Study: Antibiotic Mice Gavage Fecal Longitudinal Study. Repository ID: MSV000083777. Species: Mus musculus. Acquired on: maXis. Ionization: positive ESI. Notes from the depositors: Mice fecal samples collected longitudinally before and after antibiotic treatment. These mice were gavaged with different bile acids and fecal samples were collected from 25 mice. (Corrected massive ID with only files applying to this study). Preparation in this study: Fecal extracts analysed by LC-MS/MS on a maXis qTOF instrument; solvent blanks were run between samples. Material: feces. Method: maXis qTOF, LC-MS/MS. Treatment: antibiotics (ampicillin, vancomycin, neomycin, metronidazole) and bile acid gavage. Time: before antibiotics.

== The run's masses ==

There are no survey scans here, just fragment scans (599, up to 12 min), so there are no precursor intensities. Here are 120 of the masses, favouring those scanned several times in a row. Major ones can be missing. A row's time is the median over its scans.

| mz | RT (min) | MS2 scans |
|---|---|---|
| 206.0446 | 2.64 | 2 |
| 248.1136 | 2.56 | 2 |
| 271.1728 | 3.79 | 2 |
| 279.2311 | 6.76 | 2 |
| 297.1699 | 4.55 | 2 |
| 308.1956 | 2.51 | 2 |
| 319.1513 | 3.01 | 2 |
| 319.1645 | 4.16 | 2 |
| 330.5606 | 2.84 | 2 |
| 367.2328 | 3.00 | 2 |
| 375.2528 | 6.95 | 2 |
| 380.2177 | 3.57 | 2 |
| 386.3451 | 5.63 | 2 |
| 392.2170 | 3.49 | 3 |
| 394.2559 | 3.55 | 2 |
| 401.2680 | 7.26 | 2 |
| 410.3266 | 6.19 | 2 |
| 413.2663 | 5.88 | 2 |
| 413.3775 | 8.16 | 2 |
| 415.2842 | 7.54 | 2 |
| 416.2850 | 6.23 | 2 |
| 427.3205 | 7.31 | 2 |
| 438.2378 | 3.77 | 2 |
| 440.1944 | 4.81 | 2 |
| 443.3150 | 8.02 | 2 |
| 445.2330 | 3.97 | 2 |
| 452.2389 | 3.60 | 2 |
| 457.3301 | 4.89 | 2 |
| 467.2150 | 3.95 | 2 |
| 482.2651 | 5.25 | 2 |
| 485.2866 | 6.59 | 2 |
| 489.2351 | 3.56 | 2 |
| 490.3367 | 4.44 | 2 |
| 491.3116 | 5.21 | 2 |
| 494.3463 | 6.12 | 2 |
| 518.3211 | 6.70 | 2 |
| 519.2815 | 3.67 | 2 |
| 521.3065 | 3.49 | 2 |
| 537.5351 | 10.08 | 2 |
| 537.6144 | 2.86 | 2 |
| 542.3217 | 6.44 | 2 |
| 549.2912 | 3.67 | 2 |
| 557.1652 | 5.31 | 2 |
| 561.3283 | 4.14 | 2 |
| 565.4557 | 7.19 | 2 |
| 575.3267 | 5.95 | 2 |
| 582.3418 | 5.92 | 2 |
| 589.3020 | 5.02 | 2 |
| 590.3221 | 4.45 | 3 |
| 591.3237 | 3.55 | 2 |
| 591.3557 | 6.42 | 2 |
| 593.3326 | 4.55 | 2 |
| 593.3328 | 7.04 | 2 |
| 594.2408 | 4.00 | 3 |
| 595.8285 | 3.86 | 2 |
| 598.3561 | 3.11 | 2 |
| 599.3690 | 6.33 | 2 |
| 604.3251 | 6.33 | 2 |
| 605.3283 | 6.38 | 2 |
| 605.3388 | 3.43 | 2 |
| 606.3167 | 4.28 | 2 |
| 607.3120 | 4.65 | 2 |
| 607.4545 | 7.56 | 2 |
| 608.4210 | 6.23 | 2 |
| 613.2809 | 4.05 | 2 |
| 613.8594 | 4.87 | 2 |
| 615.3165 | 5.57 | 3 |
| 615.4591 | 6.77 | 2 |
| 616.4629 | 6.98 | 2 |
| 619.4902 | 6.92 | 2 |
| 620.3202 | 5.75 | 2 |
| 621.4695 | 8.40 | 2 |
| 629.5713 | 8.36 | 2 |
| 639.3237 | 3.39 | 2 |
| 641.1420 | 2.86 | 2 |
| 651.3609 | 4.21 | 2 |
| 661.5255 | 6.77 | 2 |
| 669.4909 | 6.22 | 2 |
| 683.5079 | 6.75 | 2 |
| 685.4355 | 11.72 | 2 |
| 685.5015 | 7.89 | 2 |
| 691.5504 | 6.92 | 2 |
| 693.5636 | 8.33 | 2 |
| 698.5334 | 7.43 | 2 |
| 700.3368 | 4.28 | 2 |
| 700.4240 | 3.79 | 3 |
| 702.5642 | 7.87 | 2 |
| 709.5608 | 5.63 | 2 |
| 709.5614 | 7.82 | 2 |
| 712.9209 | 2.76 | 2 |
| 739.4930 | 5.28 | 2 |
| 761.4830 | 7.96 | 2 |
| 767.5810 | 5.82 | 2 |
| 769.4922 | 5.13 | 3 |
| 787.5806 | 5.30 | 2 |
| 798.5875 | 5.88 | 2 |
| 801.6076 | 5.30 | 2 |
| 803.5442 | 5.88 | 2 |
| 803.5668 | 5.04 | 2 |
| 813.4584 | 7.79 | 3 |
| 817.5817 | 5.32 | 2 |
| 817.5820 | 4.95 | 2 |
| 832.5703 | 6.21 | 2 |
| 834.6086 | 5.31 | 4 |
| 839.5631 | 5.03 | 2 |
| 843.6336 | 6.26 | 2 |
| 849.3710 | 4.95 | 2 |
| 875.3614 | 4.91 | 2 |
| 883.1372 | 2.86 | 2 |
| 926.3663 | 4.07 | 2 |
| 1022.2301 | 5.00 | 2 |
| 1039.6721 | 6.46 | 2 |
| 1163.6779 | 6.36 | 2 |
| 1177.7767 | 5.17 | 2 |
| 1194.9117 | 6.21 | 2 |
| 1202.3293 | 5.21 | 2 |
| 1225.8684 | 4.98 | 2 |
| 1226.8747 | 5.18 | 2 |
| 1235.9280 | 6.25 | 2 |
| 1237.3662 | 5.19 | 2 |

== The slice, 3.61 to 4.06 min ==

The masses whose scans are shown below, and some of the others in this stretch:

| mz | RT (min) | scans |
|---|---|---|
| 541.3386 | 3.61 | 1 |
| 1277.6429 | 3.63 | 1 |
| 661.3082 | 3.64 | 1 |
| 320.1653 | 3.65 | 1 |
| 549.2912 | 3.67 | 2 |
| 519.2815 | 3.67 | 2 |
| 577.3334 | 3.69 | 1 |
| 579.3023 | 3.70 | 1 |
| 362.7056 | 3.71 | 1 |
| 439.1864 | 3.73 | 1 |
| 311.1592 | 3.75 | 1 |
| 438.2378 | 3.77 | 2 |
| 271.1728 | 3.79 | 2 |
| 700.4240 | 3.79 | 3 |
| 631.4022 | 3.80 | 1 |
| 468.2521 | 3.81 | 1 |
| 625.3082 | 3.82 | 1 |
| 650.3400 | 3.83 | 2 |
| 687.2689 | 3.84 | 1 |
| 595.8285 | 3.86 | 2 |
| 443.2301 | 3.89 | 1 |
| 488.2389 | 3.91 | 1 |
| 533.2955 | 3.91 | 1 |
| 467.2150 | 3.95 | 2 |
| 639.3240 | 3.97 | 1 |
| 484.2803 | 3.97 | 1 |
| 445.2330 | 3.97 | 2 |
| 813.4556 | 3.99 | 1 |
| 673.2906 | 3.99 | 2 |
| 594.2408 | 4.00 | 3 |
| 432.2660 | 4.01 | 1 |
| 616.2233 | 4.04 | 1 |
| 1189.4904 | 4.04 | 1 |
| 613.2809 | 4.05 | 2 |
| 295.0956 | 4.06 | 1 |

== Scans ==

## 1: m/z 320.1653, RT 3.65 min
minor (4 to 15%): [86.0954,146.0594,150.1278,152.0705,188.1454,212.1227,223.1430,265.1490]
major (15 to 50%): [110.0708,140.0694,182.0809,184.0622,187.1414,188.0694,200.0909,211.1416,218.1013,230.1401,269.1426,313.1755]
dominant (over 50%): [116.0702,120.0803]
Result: Fragments with one fitting formula: 150.1278 C10H16N+, 120.0803 C8H10N+, 116.0702 C5H10NO2+, 110.0708 C5H8N3+, 86.0954 C5H12N+. Often a marker: 120.0803 (phenylalanine immonium), 110.0708 (histidine immonium); isomers are possible.

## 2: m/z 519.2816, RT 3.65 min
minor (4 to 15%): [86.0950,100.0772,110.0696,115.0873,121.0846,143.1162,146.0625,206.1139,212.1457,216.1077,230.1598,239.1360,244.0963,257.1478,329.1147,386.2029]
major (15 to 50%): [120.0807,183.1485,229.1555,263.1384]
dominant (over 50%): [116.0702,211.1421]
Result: Ion C26H39N4O7+, likely [M+H]+ of C26H38N4O7; structure open. Likely class: Carboxylic acids and derivatives.
Annotated peaks:
329.1147 = C17H17N2O5+ (C9H22N2O2 lost)
263.1384 = C14H19N2O3+
257.1478 = C12H21N2O4+
244.0963 = C14H14NO3+
229.1555 = C11H21N2O3+
206.1139 = C7H16N3O4+
183.1485 = C10H19N2O+
120.0807 = C8H10N+
116.0702 = C5H10NO2+
115.0873 = C5H11N2O+

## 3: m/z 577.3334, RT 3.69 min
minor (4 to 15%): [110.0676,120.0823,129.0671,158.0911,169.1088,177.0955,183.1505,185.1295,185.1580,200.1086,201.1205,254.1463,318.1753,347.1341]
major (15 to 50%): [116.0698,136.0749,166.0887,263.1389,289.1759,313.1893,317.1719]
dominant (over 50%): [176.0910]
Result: Fragments with one fitting formula: 116.0698 C5H10NO2+.

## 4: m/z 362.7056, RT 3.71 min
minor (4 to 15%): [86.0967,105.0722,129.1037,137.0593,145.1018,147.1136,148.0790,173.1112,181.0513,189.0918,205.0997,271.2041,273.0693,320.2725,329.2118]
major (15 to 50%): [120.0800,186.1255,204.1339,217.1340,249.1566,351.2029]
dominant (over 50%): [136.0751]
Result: Fragments with one fitting formula: 145.1018 C11H13+, 120.0800 C8H10N+, 86.0967 C5H12N+. Often a marker: 120.0800 (phenylalanine immonium); isomers are possible.

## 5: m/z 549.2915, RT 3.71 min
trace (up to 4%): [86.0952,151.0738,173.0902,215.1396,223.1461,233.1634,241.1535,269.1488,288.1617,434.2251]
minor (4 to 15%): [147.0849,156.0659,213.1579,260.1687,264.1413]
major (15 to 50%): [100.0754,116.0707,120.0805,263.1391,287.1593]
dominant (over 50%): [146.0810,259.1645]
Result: Ion formula probably C27H41N4O8+.
Annotated peaks:
287.1593 = C13H23N2O5+
263.1391 = C14H19N2O3+
259.1645 = C12H23N2O4+
156.0659 = C7H10NO3+
146.0810 = C6H12NO3+
120.0805 = C8H10N+
116.0707 = C5H10NO2+
100.0754 = C5H10NO+

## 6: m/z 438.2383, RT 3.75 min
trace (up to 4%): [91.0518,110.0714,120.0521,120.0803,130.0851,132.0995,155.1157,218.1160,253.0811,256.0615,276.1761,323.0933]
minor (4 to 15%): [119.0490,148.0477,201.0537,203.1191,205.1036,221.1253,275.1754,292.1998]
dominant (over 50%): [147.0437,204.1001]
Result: [M+H]+ of C25H31N3O4, probably Dicoumaroyl Spermidine, O=C(C=Cc1ccc(O)cc1)NCCCCNCCCNC(=O)C=Cc1ccc(O)cc1.
Annotated peaks:
292.1998 = C16H26N3O2+ (C9H6O2 lost)
275.1754 = C16H23N2O2+ (C9H9NO2 lost)
201.0537 = C12H9O3+
147.0437 = C9H7O2+ coumaroyl acylium
119.0490 = C8H7O+
Structure candidates for C25H31N3O4 [M+H]+, most likely first:
Dicoumaroyl Spermidine, O=C(C=Cc1ccc(O)cc1)NCCCCNCCCNC(=O)C=Cc1ccc(O)cc1, p=0.77
O=C1CC(c2ccc(O)cc2)NCCCN(C(=O)C=Cc2ccc(O)cc2)CCCCN1, p=0.07
not listed, p=0.16

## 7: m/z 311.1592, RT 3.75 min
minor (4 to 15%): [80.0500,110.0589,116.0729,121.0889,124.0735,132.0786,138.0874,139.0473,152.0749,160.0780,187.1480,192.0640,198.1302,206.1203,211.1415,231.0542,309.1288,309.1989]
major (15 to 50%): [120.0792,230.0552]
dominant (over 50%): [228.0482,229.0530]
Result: Ion formula probably C15H23N2O5+. The call may need more than this one scan. Some main peaks are unassigned, so the spectrum may be mixed.

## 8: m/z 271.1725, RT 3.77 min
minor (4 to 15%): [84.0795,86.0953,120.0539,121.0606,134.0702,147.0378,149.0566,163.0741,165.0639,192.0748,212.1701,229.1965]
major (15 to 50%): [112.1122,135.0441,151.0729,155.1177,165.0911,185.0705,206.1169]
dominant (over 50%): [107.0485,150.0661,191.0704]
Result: Fragments with one fitting formula: 112.1122 C7H14N+, 86.0953 C5H12N+.

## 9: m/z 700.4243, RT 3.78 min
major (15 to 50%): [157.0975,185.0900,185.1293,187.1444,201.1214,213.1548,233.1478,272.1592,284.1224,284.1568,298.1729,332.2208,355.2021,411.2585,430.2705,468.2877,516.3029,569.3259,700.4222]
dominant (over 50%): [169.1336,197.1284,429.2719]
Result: Ion formula probably C32H58N7O10+.
Annotated peaks:
700.4222 = C32H58N7O10+ (precursor)
569.3259 = C26H45N6O8+ (C6H13NO2 lost)
516.3029 = C23H42N5O8+ (C9H16N2O2 lost)
430.2705 = C24H36N3O4+
355.2021 = C21H27N2O3+
284.1568 = C8H22N5O6+
272.1592 = C12H22N3O4+
197.1284 = C10H17N2O2+
187.1444 = C9H19N2O2+
185.1293 = C9H17N2O2+
185.0900 = C6H11N5O2+•
169.1336 = C9H17N2O+
157.0975 = C7H13N2O2+

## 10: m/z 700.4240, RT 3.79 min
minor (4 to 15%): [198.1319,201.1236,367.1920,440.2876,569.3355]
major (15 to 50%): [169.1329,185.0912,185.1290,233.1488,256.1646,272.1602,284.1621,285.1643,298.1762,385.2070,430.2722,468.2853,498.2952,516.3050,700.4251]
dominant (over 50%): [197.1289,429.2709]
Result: Ion formula probably C32H58N7O10+.
Annotated peaks:
700.4251 = C32H58N7O10+ (precursor)
569.3355 = C31H45N4O6+
516.3050 = C23H42N5O8+ (C9H16N2O2 lost)
440.2876 = C21H38N5O5+
284.1621 = C14H18N7+
256.1646 = C12H22N3O3+
233.1488 = C10H21N2O4+
201.1236 = C9H17N2O3+
197.1289 = C10H17N2O2+
185.1290 = C9H17N2O2+
185.0912 = C8H13N2O3+
169.1329 = C9H17N2O+

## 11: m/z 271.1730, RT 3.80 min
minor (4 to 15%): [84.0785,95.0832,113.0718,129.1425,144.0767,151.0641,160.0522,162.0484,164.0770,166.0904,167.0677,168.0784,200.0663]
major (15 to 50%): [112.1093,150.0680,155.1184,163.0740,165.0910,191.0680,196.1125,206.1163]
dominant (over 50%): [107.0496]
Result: Unassigned.

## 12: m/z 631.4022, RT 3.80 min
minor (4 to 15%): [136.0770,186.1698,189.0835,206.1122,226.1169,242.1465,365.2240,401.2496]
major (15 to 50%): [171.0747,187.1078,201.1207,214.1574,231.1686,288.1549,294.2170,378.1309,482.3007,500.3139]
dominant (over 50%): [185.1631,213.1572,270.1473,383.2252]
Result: Ion C29H55N6O9+, likely [M+H]+ of C29H54N6O9; structure open.
Annotated peaks:
500.3139 = C28H42N3O5+
482.3007 = C28H40N3O4+
294.2170 = C16H28N3O2+
288.1549 = C12H22N3O5+
270.1473 = C17H20NO2+
242.1465 = C6H20N5O5+
214.1574 = C15H20N+
206.1122 = C7H16N3O4+
187.1078 = C8H15N2O3+
186.1698 = C8H20N5+
171.0747 = C5H9N5O2+•

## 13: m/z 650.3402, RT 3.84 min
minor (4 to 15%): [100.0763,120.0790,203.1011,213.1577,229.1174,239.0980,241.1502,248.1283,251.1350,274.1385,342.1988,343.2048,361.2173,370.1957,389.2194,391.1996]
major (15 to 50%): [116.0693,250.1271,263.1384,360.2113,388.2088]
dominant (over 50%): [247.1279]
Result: Ion C31H48N5O10+, likely [M+H]+ of C31H47N5O10; structure open. Likely class: Carboxylic acids and derivatives.
Annotated peaks:
370.1957 = C17H28N3O6+
360.2113 = C16H30N3O6+
342.1988 = C11H28N5O7+
274.1385 = C11H20N3O5+
263.1384 = C14H19N2O3+
251.1350 = C8H19N4O5+
250.1271 = C10H20NO6+
248.1283 = C14H18NO3+
247.1279 = C10H19N2O5+
241.1502 = C7H21N4O5+
239.0980 = C6H15N4O6+
229.1174 = C10H17N2O4+
100.0763 = C5H10NO+

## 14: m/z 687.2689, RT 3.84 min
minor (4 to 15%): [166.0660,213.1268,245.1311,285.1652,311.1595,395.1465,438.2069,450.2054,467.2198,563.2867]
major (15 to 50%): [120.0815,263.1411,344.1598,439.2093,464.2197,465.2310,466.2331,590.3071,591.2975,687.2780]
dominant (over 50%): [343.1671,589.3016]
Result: Fragments with one fitting formula: 120.0815 C8H10N+. Often a marker: 120.0815 (phenylalanine immonium); isomers are possible.

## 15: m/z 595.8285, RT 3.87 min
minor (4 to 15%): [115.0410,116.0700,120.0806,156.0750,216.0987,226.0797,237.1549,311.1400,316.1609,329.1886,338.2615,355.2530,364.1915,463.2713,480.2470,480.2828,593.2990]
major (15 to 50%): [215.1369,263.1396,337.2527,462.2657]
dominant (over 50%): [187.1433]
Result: Fragments with one fitting formula: 120.0806 C8H10N+, 116.0700 C5H10NO2+.

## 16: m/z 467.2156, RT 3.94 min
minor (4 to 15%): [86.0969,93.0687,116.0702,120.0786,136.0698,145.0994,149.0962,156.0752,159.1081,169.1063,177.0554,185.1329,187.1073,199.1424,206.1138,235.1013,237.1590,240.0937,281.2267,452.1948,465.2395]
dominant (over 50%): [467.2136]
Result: [M+Na]+ of C24H32N2O6; best candidate, uncertain: JBIR-94, COc1cc(CCC(=O)NCCCCNC(=O)CCc2ccc(O)c(OC)c2)ccc1O. Likely class: Phenols. This ion alone may not settle the call.
Annotated peaks:
467.2136 = C24H32N2NaO6+ (precursor)
281.2267 = C21H29+ (C3H3N2NaO6 lost)
240.0937 = C19H12+•
237.1590 = C13H21N2O2+
206.1138 = C10H17NNaO2+
199.1424 = C8H20N2NaO2+
187.1073 = C8H15N2O3+
185.1329 = C14H17+
177.0554 = C10H9O3+
149.0962 = C10H13O+
120.0786 = C6H11NNa+
116.0702 = C5H10NO2+
93.0687 = C7H9+
86.0969 = C5H12N+

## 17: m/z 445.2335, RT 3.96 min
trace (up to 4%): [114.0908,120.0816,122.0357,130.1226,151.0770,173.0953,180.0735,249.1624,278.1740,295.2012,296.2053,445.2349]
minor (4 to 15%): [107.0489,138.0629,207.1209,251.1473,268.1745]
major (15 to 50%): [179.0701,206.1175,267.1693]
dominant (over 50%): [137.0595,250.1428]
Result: Elutes with scan 16, and together they fit one molecule, C24H32N2O6, as [M+Na]+ there and [M+H]+ here. [M+H]+ of C24H32N2O6; best candidate, uncertain: JBIR-94, COc1cc(CCC(=O)NCCCCNC(=O)CCc2ccc(O)c(OC)c2)ccc1O. Likely class: Phenols.
Annotated peaks:
445.2349 = C24H33N2O6+ (precursor)
267.1693 = C14H23N2O3+ (C10H10O3 lost)
250.1428 = C14H20NO3+ (C10H13NO3 lost)
206.1175 = C12H16NO2+
179.0701 = C10H11O3+
137.0595 = C8H9O2+
107.0489 = C7H7O+
Structure candidates for C24H32N2O6 [M+H]+, most likely first:
JBIR-94, COc1cc(CCC(=O)NCCCCNC(=O)CCc2ccc(O)c(OC)c2)ccc1O, p=0.60
COc1ccc(CCC(=O)NCCCCNC(=O)CCc2ccc(OC)c(O)c2)cc1O (in silico), p=0.03
not listed, p=0.37

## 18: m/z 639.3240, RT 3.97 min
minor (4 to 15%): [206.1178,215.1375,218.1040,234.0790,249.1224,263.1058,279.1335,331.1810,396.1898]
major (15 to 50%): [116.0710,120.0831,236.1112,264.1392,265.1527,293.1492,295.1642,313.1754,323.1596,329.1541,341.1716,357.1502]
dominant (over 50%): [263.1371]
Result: Fragments with one fitting formula: 116.0710 C5H10NO2+.

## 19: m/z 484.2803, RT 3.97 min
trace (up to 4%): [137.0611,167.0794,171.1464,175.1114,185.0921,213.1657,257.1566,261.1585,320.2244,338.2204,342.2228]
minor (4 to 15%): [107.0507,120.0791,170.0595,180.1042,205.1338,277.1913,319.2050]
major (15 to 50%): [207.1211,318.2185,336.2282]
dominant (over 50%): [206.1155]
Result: [M+H]+ of C27H37N3O5; best candidate, uncertain: CC(=O)NCCCCN(CCCNC(=O)CCc1ccc(O)cc1)C(=O)CCc1ccc(O)cc1.
Annotated peaks:
336.2282 = C18H30N3O3+ (C9H8O2 lost)
319.2050 = C23H27O+ (C4H11N3O4 lost)
277.1913 = C16H25N2O2+
205.1338 = C12H17N2O+
170.0595 = C11H8NO+
Structure candidates for C27H37N3O5 [M+H]+, most likely first:
CC(=O)NCCCCN(CCCNC(=O)CCc1ccc(O)cc1)C(=O)CCc1ccc(O)cc1, p=0.61
not listed, p=0.39

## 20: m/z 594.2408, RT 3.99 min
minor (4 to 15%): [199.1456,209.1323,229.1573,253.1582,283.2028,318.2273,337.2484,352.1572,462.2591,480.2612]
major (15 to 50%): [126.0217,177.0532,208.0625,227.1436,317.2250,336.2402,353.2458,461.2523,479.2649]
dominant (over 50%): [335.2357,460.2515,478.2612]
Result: Ion C26H44NO10S2+, likely [M+H]+ of C26H43NO10S2; structure open. Likely class: Steroids and steroid derivatives.
Annotated peaks:
478.2612 = C22H40NO10+ (C4H4S2 lost)
353.2458 = C24H33O2+
352.1572 = C18H26NO4S+
335.2357 = C24H31O+
317.2250 = C24H29+
253.1582 = C18H21O+
229.1573 = C16H21O+
227.1436 = C16H19O+
209.1323 = C16H17+
208.0625 = C7H14NO4S+
177.0532 = C10H9O3+
126.0217 = C2H8NO3S+
Structure candidates for C26H43NO10S2 [M+H]+, most likely first:
CC(CCC(=O)NCCS(=O)(=O)O)C1CCC2C3C(=O)CC4CC(OS(=O)(=O)O)CCC4(C)C3CC(O)C12C (in silico), p=0.04
CC(CCC(=O)NCCS(=O)(=O)O)C1CCC2C3C(OS(=O)(=O)O)CC4CC(=O)CCC4(C)C3CC(O)C12C (in silico), p=0.03
CC(CCC(=O)NCCS(=O)(=O)O)C1CCC2C3C(O)CC4CC(=O)CCC4(C)C3CC(OS(=O)(=O)O)C12C (in silico), p=0.03
not listed, p=0.90

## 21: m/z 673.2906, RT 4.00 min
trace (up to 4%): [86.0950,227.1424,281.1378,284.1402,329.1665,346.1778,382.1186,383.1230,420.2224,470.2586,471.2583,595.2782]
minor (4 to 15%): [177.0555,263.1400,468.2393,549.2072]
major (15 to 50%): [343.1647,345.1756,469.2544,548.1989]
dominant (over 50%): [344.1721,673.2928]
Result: Formula candidates: C29H45N4O14+, score 0.15.

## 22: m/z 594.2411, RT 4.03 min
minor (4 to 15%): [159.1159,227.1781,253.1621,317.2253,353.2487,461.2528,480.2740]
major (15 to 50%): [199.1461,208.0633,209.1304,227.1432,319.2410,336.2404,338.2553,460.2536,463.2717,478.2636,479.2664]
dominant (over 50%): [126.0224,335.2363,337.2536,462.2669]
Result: Ion formula probably C26H44NO10S2+. Likely class: Steroids and steroid derivatives.
Annotated peaks:
335.2363 = C24H31O+
319.2410 = C24H31+
317.2253 = C24H29+
253.1621 = C15H25OS+
227.1781 = C17H23+
227.1432 = C16H19O+
208.0633 = C7H14NO4S+
159.1159 = C12H15+
126.0224 = C2H8NO3S+

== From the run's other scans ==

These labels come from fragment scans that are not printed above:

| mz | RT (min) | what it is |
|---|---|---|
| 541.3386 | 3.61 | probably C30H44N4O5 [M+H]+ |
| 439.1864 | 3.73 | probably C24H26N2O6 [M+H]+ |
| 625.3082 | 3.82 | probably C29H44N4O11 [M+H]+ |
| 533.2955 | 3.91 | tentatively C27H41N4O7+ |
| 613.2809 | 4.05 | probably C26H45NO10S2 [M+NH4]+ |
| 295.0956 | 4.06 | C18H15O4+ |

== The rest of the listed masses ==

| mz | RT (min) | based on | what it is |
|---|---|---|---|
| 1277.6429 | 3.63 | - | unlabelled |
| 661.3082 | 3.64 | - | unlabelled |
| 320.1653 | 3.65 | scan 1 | unlabelled |
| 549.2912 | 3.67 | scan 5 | tentatively C27H41N4O8+ |
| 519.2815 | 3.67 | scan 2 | probably C26H38N4O7 [M+H]+ |
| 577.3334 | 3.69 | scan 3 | unlabelled |
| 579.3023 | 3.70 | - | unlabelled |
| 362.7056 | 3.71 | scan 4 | unlabelled |
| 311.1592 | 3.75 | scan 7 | tentatively C15H23N2O5+ (the spectrum may be mixed) |
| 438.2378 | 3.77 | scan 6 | likely Dicoumaroyl Spermidine, C25H31N3O4 [M+H]+ |
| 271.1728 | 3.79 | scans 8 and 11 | unlabelled |
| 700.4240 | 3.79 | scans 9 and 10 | tentatively C32H58N7O10+ |
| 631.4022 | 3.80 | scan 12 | probably C29H54N6O9 [M+H]+ |
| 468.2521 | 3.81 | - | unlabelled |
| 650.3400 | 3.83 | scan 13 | probably C31H47N5O10 [M+H]+ |
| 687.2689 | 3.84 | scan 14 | unlabelled |
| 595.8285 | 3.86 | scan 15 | unlabelled |
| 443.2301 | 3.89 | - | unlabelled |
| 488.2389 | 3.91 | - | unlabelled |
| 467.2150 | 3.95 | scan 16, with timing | probably [M+Na]+ of the molecule that gives 445.2330 (tentatively JBIR-94) |
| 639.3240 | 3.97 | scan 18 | unlabelled |
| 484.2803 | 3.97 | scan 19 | tentatively CC(=O)NCCCCN(CCCNC(=O)CCc1ccc(O)cc1)C(=O)CCc1ccc(O)cc1, C27H37N3O5 [M+H]+ |
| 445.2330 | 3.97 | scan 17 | tentatively JBIR-94, C24H32N2O6 [M+H]+ |
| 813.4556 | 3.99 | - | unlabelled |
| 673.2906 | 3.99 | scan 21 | unlabelled |
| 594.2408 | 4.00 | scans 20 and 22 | probably C26H43NO10S2 [M+H]+ |
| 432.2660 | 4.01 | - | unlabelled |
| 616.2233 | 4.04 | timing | probably [M+Na]+ of the molecule that gives 594.2408 (C26H43NO10S2) |
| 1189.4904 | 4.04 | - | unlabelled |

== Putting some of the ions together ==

- At 3.97 min, 2 masses probably come from one molecule, tentatively JBIR-94 (C24H32N2O6): 445.2330 [M+H]+ and 467.2150 [M+Na]+.
- At 4.00 min, 2 masses probably come from one molecule, C26H43NO10S2: 594.2408 [M+H]+ and 616.2233 [M+Na]+.